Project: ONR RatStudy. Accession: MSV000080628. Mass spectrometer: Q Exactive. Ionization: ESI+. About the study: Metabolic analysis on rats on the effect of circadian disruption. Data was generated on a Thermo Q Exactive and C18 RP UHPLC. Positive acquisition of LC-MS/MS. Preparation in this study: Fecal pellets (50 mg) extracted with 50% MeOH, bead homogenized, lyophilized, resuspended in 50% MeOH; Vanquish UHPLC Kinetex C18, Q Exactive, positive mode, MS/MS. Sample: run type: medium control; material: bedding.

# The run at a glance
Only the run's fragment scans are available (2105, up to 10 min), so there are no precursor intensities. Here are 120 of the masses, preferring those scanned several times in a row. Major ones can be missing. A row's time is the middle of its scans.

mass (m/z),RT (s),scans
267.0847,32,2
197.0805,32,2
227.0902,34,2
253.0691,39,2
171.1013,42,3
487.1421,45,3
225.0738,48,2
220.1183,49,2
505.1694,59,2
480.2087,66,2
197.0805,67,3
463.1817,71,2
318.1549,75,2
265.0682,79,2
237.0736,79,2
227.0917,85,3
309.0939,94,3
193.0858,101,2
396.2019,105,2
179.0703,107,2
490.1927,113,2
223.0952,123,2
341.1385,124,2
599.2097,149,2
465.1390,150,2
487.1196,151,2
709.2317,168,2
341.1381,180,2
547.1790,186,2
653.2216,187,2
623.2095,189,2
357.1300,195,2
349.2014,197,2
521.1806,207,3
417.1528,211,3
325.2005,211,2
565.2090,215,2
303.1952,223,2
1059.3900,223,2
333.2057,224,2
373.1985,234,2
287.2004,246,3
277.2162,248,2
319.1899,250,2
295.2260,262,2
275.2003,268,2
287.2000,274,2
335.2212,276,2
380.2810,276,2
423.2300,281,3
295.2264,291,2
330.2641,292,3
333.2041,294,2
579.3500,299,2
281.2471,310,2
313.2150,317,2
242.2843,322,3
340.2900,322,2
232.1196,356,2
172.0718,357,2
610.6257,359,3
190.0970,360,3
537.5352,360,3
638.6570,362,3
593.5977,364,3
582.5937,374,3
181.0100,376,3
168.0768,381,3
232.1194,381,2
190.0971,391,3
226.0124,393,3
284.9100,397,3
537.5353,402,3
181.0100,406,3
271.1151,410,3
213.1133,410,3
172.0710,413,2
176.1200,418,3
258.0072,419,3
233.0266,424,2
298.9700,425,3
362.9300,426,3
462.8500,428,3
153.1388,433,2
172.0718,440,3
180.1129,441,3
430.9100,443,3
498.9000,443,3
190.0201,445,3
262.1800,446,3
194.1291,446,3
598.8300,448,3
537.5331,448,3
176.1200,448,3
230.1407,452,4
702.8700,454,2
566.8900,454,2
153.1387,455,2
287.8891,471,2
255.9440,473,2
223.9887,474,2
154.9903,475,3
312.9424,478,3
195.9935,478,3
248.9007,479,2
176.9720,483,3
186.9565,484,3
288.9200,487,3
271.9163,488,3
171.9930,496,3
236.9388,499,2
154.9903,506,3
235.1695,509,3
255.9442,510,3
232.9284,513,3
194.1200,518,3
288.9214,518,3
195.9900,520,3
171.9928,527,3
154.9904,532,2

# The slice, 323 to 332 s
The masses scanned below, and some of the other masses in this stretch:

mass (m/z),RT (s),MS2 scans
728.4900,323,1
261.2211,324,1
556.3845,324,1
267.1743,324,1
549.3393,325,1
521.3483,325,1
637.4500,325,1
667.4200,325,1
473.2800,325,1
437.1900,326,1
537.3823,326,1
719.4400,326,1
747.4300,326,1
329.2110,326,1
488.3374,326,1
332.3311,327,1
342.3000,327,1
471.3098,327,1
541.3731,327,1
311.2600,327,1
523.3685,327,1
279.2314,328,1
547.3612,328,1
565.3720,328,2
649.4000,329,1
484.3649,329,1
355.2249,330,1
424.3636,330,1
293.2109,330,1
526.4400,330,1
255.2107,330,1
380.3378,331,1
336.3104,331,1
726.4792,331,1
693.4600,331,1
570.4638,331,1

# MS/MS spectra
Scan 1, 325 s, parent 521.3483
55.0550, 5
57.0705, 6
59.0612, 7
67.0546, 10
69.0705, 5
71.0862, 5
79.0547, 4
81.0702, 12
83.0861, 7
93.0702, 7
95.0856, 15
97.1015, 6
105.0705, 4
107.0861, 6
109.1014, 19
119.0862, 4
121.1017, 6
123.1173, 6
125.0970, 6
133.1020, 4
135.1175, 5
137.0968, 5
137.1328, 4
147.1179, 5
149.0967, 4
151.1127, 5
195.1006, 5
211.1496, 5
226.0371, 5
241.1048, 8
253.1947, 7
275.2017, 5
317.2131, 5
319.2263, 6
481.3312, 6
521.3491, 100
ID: Best ion formula, uncertain: C30H49O7+. Confidence 0.59.
Fragment ions: 55.0550 C4H7+; 57.0705 C4H9+; 67.0546 C5H7+; 69.0705 C5H9+; 71.0862 C5H11+; 79.0547 C6H7+; 81.0702 C6H9+; 83.0861 C6H11+; 93.0702 C7H9+; 95.0856 C7H11+; 97.1015 C7H13+; 105.0705 C8H9+; 107.0861 C8H11+; 109.1014 C8H13+; 119.0862 C9H11+; 121.1017 C9H13+; 123.1173 C9H15+; 125.0970 C8H13O+; 133.1020 C10H13+; 135.1175 C10H15+; 137.0968 C9H13O+; 137.1328 C10H17+; 147.1179 C11H15+; 149.0967 C10H13O+; 151.1127 C10H15O+; 195.1006 C11H15O3+; 211.1496 C16H19+; 253.1947 C19H25+; 275.2017 C18H27O2+; 317.2131 C20H29O3+; 319.2263 C20H31O3+; 521.3491 precursor

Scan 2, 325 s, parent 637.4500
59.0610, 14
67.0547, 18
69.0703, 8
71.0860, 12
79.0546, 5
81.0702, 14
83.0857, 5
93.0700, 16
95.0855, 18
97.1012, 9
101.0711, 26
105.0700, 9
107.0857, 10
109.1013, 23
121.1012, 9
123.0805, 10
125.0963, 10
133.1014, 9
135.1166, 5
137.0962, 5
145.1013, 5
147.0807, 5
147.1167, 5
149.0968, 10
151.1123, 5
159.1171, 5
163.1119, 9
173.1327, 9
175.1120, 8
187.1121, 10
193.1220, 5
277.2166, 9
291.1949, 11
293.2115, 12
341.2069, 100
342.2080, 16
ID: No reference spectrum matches. No confident formula. Fragments with one fitting formula: 173.1327 C13H17+, 151.1123 C10H15O+, 149.0968 C10H13O+, 147.1167 C11H15+, 133.1014 C10H13+, 121.1012 C9H13+, 109.1013 C8H13+, 107.0857 C8H11+, 105.0700 C8H9+, 101.0711 C4H9N2O+, 97.1012 C7H13+, 95.0855 C7H11+, 93.0700 C7H9+, 81.0702 C6H9+, 71.0860 C5H11+, 69.0703 C5H9+, 67.0547 C5H7+, 59.0610 C2H7N2+.

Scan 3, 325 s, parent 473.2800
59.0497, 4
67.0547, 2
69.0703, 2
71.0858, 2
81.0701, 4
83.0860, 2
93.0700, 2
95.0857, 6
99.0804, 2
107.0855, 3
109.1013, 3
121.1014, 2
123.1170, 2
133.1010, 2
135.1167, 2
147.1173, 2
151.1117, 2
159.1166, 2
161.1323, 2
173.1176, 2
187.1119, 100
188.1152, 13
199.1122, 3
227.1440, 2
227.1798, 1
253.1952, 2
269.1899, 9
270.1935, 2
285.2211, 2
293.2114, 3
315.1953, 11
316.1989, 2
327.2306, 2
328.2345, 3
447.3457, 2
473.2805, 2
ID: Best ion formula, uncertain: C30H37N2O3+. Confidence 0.80.
Fragment ions: 95.0857 C7H11+; 187.1119 C13H15O+; 269.1899 C19H25O+; 315.1953 C20H27O3+ loss of C10H10N2; 473.2805 precursor

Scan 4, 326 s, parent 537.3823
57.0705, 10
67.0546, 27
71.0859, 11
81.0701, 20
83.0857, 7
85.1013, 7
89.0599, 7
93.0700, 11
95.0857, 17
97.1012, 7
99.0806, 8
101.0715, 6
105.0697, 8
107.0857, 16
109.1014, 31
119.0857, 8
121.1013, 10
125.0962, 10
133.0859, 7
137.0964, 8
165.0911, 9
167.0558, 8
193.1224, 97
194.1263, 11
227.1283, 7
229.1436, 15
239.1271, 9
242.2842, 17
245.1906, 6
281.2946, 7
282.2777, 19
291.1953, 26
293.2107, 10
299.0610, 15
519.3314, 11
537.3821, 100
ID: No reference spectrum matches. No confident formula. Fragments with one fitting formula: 121.1013 C9H13+, 119.0857 C9H11+, 109.1014 C8H13+, 107.0857 C8H11+, 105.0697 C8H9+, 101.0715 C4H9N2O+, 97.1012 C7H13+, 95.0857 C7H11+, 93.0700 C7H9+, 89.0599 C4H9O2+, 85.1013 C6H13+, 83.0857 C6H11+, 81.0701 C6H9+, 71.0859 C5H11+, 67.0546 C5H7+, 57.0705 C4H9+.

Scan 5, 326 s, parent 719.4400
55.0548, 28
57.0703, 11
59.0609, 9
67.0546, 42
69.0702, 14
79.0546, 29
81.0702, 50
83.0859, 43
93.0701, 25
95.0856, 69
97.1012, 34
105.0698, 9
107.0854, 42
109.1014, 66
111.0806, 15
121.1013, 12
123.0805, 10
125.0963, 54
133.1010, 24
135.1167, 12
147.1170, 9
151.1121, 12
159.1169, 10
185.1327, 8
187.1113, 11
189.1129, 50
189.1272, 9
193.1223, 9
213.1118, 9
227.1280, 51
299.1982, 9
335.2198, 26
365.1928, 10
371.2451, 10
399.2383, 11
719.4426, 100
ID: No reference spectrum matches. No confident formula. Fragments with one fitting formula: 159.1169 C12H15+, 151.1121 C10H15O+, 147.1170 C11H15+, 135.1167 C10H15+, 133.1010 C10H13+, 121.1013 C9H13+, 109.1014 C8H13+, 107.0854 C8H11+, 105.0698 C8H9+, 97.1012 C7H13+, 95.0856 C7H11+, 93.0701 C7H9+, 83.0859 C6H11+, 81.0702 C6H9+, 79.0546 C6H7+, 69.0702 C5H9+, 67.0546 C5H7+, 59.0609 C2H7N2+, 57.0703 C4H9+, 55.0548 C4H7+.

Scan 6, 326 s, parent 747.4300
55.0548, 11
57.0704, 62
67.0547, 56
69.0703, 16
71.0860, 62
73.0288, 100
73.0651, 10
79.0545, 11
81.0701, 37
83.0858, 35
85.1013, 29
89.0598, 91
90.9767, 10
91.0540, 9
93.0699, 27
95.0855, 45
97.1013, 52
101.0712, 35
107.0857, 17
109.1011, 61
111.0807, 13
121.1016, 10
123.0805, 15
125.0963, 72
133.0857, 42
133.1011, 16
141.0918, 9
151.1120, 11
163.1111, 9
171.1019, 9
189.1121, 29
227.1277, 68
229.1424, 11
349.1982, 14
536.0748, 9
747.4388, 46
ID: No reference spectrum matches. Ranked ion formulas (unconfirmed): C41H63O12+, score 0.22. Fragments with one fitting formula: 141.0918 C8H13O2+, 133.1011 C10H13+, 121.1016 C9H13+, 109.1011 C8H13+, 107.0857 C8H11+, 101.0712 C4H9N2O+, 97.1013 C7H13+, 95.0855 C7H11+, 93.0699 C7H9+, 91.0540 C7H7+, 89.0598 C4H9O2+, 85.1013 C6H13+, 83.0858 C6H11+, 81.0701 C6H9+, 79.0545 C6H7+, 73.0651 C4H9O+, 73.0288 C3H5O2+, 71.0860 C5H11+, 69.0703 C5H9+, 67.0547 C5H7+, 57.0704 C4H9+, 55.0548 C4H7+. Possible markers: 89.0598 (polyethylene glycol unit).

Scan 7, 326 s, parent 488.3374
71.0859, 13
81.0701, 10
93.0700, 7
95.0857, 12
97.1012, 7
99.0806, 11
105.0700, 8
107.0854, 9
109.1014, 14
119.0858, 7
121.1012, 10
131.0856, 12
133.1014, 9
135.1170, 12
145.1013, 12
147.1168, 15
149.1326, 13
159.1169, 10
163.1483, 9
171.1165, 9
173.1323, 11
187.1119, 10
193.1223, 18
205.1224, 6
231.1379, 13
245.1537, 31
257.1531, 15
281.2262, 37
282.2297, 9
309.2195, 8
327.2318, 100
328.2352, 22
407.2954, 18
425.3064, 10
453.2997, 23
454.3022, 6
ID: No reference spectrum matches. Ranked ion formulas (unconfirmed): C29H46NO5+, score 0.68. If C29H46NO5+: peaks explained: 453.2997 C29H41O4+, 425.3064 C28H41O3+, 407.2954 C28H39O2+, 327.2318 C22H31O2+, 281.2262 C21H29+, 257.1531 C17H21O2+, 245.1537 C16H21O2+, 231.1379 C15H19O2+, 205.1224 C13H17O2+, 193.1223 C12H17O2+, 187.1119 C13H15O+, 173.1323 C13H17+, 171.1165 C13H15+, 163.1483 C12H19+, 159.1169 C12H15+, 149.1326 C11H17+, 147.1168 C11H15+, 145.1013 C11H13+, 135.1170 C10H15+, 133.1014 C10H13+, 131.0856 C10H11+, 121.1012 C9H13+, 119.0858 C9H11+, 109.1014 C8H13+, 107.0854 C8H11+, 105.0700 C8H9+, 99.0806 C6H11O+, 97.1012 C7H13+, 95.0857 C7H11+, 93.0700 C7H9+, 81.0701 C6H9+, 71.0859 C5H11+. Losses from the precursor: H2O + NH3 to 453.2997.

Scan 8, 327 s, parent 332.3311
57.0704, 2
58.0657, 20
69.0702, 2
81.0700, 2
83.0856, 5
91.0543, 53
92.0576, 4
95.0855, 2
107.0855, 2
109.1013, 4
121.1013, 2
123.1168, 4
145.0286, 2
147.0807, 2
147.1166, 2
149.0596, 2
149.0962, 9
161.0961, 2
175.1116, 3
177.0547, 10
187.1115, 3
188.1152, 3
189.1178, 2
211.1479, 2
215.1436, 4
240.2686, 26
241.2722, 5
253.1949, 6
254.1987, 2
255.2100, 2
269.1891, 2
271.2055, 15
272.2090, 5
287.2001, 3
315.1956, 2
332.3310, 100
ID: Ion formula C23H42N+; adduct and structure open. Confidence 1.00. Likely class: Benzene and substituted derivatives.
Fragment ions: 58.0657 C3H8N+; 83.0856 C6H11+; 91.0543 C7H7+; 109.1013 C8H13+; 123.1168 C9H15+; 240.2686 C16H34N+ loss of C7H8; 332.3310 precursor

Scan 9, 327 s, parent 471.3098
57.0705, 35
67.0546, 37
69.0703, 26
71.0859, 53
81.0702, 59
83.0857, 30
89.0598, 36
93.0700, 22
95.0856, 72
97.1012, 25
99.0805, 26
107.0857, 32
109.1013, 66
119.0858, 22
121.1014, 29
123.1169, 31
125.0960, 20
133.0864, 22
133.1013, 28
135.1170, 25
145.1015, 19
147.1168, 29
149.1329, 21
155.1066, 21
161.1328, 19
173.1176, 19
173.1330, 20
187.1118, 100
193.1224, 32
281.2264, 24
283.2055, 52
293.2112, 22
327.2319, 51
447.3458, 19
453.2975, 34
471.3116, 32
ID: Best ion formula, uncertain: C29H43O5+. Confidence 0.64.
Fragment ions: 57.0705 C4H9+; 67.0546 C5H7+; 69.0703 C5H9+; 71.0859 C5H11+; 81.0702 C6H9+; 83.0857 C6H11+; 93.0700 C7H9+; 95.0856 C7H11+; 97.1012 C7H13+; 99.0805 C6H11O+; 107.0857 C8H11+; 109.1013 C8H13+; 119.0858 C9H11+; 121.1014 C9H13+; 123.1169 C9H15+; 125.0960 C8H13O+; 133.1013 C10H13+; 135.1170 C10H15+; 145.1015 C11H13+; 147.1168 C11H15+; 149.1329 C11H17+; 155.1066 C9H15O2+; 161.1328 C12H17+; 173.1176 C9H17O3+; 173.1330 C13H17+; 187.1118 C13H15O+; 193.1224 C12H17O2+; 281.2264 C21H29+ loss of C8H14O5; 283.2055 C20H27O+ loss of C9H16O4; 293.2112 C18H29O3+ loss of C11H14O2; 327.2319 C22H31O2+ loss of C7H12O3; 471.3116 precursor

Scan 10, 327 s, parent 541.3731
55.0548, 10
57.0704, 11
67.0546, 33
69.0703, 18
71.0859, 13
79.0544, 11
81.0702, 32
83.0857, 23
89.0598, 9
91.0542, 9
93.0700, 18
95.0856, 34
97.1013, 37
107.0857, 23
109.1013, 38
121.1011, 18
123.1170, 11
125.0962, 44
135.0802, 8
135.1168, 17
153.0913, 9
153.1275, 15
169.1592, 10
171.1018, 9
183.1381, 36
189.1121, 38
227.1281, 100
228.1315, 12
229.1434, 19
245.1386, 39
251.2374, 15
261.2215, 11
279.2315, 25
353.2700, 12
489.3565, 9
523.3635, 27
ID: Best ion formula, uncertain: C30H53O8+. Confidence 0.56.
Fragment ions: 55.0548 C4H7+; 57.0704 C4H9+; 67.0546 C5H7+; 69.0703 C5H9+; 71.0859 C5H11+; 79.0544 C6H7+; 81.0702 C6H9+; 83.0857 C6H11+; 91.0542 C7H7+; 93.0700 C7H9+; 95.0856 C7H11+; 97.1013 C7H13+; 107.0857 C8H11+; 109.1013 C8H13+; 121.1011 C9H13+; 123.1170 C9H15+; 125.0962 C8H13O+; 135.0802 C9H11O+; 135.1168 C10H15+; 153.0913 C9H13O2+; 153.1275 C10H17O+; 169.1592 C11H21O+; 171.1018 C9H15O3+; 183.1381 C11H19O2+; 189.1121 C9H17O4+; 227.1281 C12H19O4+; 229.1434 C12H21O4+; 245.1386 C12H21O5+; 251.2374 C17H31O+; 261.2215 C18H29O+; 279.2315 C18H31O2+; 353.2700 C21H37O4+ loss of C9H16O4; 523.3635 C30H51O7+ loss of H2O

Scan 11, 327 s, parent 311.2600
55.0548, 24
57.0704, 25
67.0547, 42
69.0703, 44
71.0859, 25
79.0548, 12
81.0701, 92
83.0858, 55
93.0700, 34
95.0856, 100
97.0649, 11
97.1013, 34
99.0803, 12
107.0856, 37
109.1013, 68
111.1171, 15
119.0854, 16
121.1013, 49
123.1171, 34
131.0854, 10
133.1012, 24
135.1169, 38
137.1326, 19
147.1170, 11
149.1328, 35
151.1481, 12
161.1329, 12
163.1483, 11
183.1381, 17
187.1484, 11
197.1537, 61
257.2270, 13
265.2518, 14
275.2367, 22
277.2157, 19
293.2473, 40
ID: Ion formula C19H35O3+; adduct and structure open. Confidence 1.00. Likely class: Fatty Acyls.
Fragment ions: 55.0548 C4H7+; 57.0704 C4H9+; 67.0547 C5H7+; 69.0703 C5H9+; 71.0859 C5H11+; 79.0548 C6H7+; 81.0701 C6H9+; 83.0858 C6H11+; 93.0700 C7H9+; 95.0856 C7H11+; 97.0649 C6H9O+; 97.1013 C7H13+; 99.0803 C6H11O+; 107.0856 C8H11+; 109.1013 C8H13+; 111.1171 C8H15+; 119.0854 C9H11+; 121.1013 C9H13+ loss of C10H22O3; 123.1171 C9H15+ loss of C10H20O3; 131.0854 C10H11+; 133.1012 C10H13+; 135.1169 C10H15+ loss of C9H20O3; 137.1326 C10H17+ loss of C9H18O3; 147.1170 C11H15+; 149.1328 C11H17+ loss of C8H18O3; 151.1481 C11H19+ loss of C8H16O3; 161.1329 C12H17+; 163.1483 C12H19+ loss of C7H16O3; 183.1381 C11H19O2+ loss of C8H16O; 197.1537 C12H21O2+ loss of C7H14O; 257.2270 C19H29+ loss of 3 H2O; 265.2518 C18H33O+ loss of CH2O2; 275.2367 C19H31O+ loss of 2 H2O; 277.2157 C18H29O2+; 293.2473 C19H33O2+ loss of H2O

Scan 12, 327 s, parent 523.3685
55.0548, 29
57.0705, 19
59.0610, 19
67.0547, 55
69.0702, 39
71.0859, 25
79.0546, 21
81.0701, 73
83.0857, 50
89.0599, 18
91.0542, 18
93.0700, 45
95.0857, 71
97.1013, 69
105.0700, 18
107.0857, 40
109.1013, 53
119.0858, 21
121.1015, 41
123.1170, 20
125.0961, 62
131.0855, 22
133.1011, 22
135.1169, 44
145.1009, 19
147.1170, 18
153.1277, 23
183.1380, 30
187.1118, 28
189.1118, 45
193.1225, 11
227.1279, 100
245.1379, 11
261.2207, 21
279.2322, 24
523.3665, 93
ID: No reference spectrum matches. No confident formula. Fragments with one fitting formula: 147.1170 C11H15+, 145.1009 C11H13+, 135.1169 C10H15+, 133.1011 C10H13+, 131.0855 C10H11+, 123.1170 C9H15+, 121.1015 C9H13+, 119.0858 C9H11+, 109.1013 C8H13+, 107.0857 C8H11+, 105.0700 C8H9+, 97.1013 C7H13+, 95.0857 C7H11+, 93.0700 C7H9+, 91.0542 C7H7+, 89.0599 C4H9O2+, 83.0857 C6H11+, 81.0701 C6H9+, 79.0546 C6H7+, 71.0859 C5H11+, 69.0702 C5H9+, 67.0547 C5H7+, 59.0610 C2H7N2+, 57.0705 C4H9+, 55.0548 C4H7+. Possible markers: 91.0542 (benzyl or tropylium), 89.0599 (polyethylene glycol unit).

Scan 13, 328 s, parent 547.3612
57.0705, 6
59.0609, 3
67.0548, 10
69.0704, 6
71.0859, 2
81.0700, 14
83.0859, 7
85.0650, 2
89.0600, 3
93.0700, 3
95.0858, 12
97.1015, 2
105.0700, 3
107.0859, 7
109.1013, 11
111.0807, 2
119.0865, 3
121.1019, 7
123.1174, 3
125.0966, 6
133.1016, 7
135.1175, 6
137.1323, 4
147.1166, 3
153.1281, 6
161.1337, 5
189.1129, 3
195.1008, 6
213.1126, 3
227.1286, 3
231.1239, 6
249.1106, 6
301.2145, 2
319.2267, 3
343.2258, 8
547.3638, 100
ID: Likely formula C30H52O7 ([M+Na]+, ion C30H52NaO7+). This scan alone may not settle the call. Confidence 0.84.
Fragment ions: 57.0705 C4H9+; 67.0548 C5H7+; 69.0704 C5H9+; 71.0859 C5H11+; 81.0700 C6H9+; 83.0859 C6H11+; 85.0650 C5H9O+; 93.0700 C7H9+; 95.0858 C7H11+; 97.1015 C7H13+; 105.0700 C8H9+; 107.0859 C8H11+; 109.1013 C8H13+; 111.0807 C7H11O+; 119.0865 C9H11+; 121.1019 C9H13+; 123.1174 C9H15+; 125.0966 C8H13O+; 133.1016 C10H13+; 135.1175 C10H15+; 137.1323 C10H17+; 147.1166 C11H15+; 153.1281 C10H17O+; 189.1129 C9H17O4+; 195.1008 C11H15O3+; 213.1126 C11H17O4+; 227.1286 C12H19O4+; 231.1239 C11H19O5+; 249.1106 C12H18NaO4+; 301.2145 C18H30NaO2+; 343.2258 C20H32NaO3+; 547.3638 precursor

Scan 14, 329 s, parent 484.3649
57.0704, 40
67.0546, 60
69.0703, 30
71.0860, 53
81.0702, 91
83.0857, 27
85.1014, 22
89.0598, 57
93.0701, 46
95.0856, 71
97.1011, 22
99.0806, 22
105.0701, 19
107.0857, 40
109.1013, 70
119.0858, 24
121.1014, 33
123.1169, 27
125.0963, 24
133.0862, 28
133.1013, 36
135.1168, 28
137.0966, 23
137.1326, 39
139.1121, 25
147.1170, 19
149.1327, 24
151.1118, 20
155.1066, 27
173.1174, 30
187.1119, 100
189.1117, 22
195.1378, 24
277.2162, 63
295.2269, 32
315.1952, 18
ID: Best ion formula, uncertain: C27H50NO6+. This spectrum alone may not be enough to confirm it. Confidence 0.55.
Fragment ions: 57.0704 C4H9+; 67.0546 C5H7+; 69.0703 C5H9+; 71.0860 C5H11+; 81.0702 C6H9+; 83.0857 C6H11+; 85.1014 C6H13+; 93.0701 C7H9+; 95.0856 C7H11+; 97.1011 C7H13+; 99.0806 C6H11O+; 105.0701 C8H9+; 107.0857 C8H11+; 109.1013 C8H13+; 119.0858 C9H11+; 121.1014 C9H13+; 123.1169 C9H15+; 125.0963 C8H13O+; 133.1013 C10H13+; 135.1168 C10H15+; 137.0966 C9H13O+; 137.1326 C10H17+; 139.1121 C9H15O+; 147.1170 C11H15+; 149.1327 C11H17+; 151.1118 C10H15O+; 155.1066 C9H15O2+; 173.1174 C9H17O3+; 187.1119 C13H15O+; 189.1117 C9H17O4+; 195.1378 C12H19O2+; 277.2162 C18H29O2+; 295.2269 C18H31O3+ loss of C9H19NO3

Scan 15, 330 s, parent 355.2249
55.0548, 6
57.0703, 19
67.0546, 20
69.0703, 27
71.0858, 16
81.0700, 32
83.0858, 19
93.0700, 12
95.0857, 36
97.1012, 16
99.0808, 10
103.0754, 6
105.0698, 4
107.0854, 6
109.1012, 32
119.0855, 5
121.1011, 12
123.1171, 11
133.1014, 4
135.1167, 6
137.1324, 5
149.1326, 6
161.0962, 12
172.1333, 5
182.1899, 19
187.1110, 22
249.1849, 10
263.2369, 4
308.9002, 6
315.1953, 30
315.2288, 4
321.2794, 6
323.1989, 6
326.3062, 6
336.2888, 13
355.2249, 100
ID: Likely formula C21H32O3 ([M+Na]+, ion C21H32NaO3+). Confidence 0.91.
Fragment ions: 55.0548 C4H7+; 57.0703 C4H9+; 67.0546 C5H7+; 69.0703 C5H9+; 71.0858 C5H11+; 81.0700 C6H9+; 83.0858 C6H11+; 93.0700 C7H9+; 95.0857 C7H11+; 97.1012 C7H13+; 99.0808 C6H11O+; 103.0754 C5H11O2+; 105.0698 C8H9+; 107.0854 C8H11+; 109.1012 C8H13+; 119.0855 C9H11+; 121.1011 C9H13+; 123.1171 C9H15+; 133.1014 C10H13+; 135.1167 C10H15+; 137.1324 C10H17+; 149.1326 C11H17+; 161.0962 C11H13O+ loss of C10H19NaO2; 187.1110 C13H15O+ loss of C8H17NaO2; 249.1849 C16H25O2+ loss of C5H7NaO; 263.2369 C18H31O+ loss of C3HNaO2; 323.1989 C20H28NaO2+ loss of CH4O; 355.2249 precursor

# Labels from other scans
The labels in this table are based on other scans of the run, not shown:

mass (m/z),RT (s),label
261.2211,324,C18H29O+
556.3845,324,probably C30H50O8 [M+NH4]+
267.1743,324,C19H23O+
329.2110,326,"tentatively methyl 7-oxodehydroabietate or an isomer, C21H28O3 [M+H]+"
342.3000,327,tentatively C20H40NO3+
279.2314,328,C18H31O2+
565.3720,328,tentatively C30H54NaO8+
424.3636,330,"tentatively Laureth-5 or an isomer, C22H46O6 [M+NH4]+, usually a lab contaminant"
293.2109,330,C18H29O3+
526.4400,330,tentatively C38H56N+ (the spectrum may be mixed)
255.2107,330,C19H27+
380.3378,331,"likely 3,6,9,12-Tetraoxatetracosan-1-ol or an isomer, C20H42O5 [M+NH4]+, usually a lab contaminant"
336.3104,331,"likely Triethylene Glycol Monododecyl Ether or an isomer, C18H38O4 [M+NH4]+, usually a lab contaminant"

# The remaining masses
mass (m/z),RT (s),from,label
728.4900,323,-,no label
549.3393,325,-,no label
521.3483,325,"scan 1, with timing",probably [M+H-H2O]+ of the molecule that gives 556.3845 (C30H50O8)
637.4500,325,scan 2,no label
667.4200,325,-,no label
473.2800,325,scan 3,tentatively C30H37N2O3+
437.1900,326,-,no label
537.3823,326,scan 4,no label
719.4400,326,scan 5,no label
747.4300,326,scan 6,no label
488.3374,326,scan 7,no label
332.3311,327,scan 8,C23H42N+
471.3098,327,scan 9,tentatively C29H43O5+
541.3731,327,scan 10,tentatively C30H53O8+
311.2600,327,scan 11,C19H35O3+
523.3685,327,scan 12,no label
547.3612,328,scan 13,probably C30H52O7 [M+Na]+
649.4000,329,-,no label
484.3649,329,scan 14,tentatively C27H50NO6+
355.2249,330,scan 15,probably C21H32O3 [M+Na]+
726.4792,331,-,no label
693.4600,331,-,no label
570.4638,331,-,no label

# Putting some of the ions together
- At 324 s, 2 masses probably come from one molecule, C30H50O8: 556.3845 [M+NH4]+ and 521.3483 [M+H-H2O]+.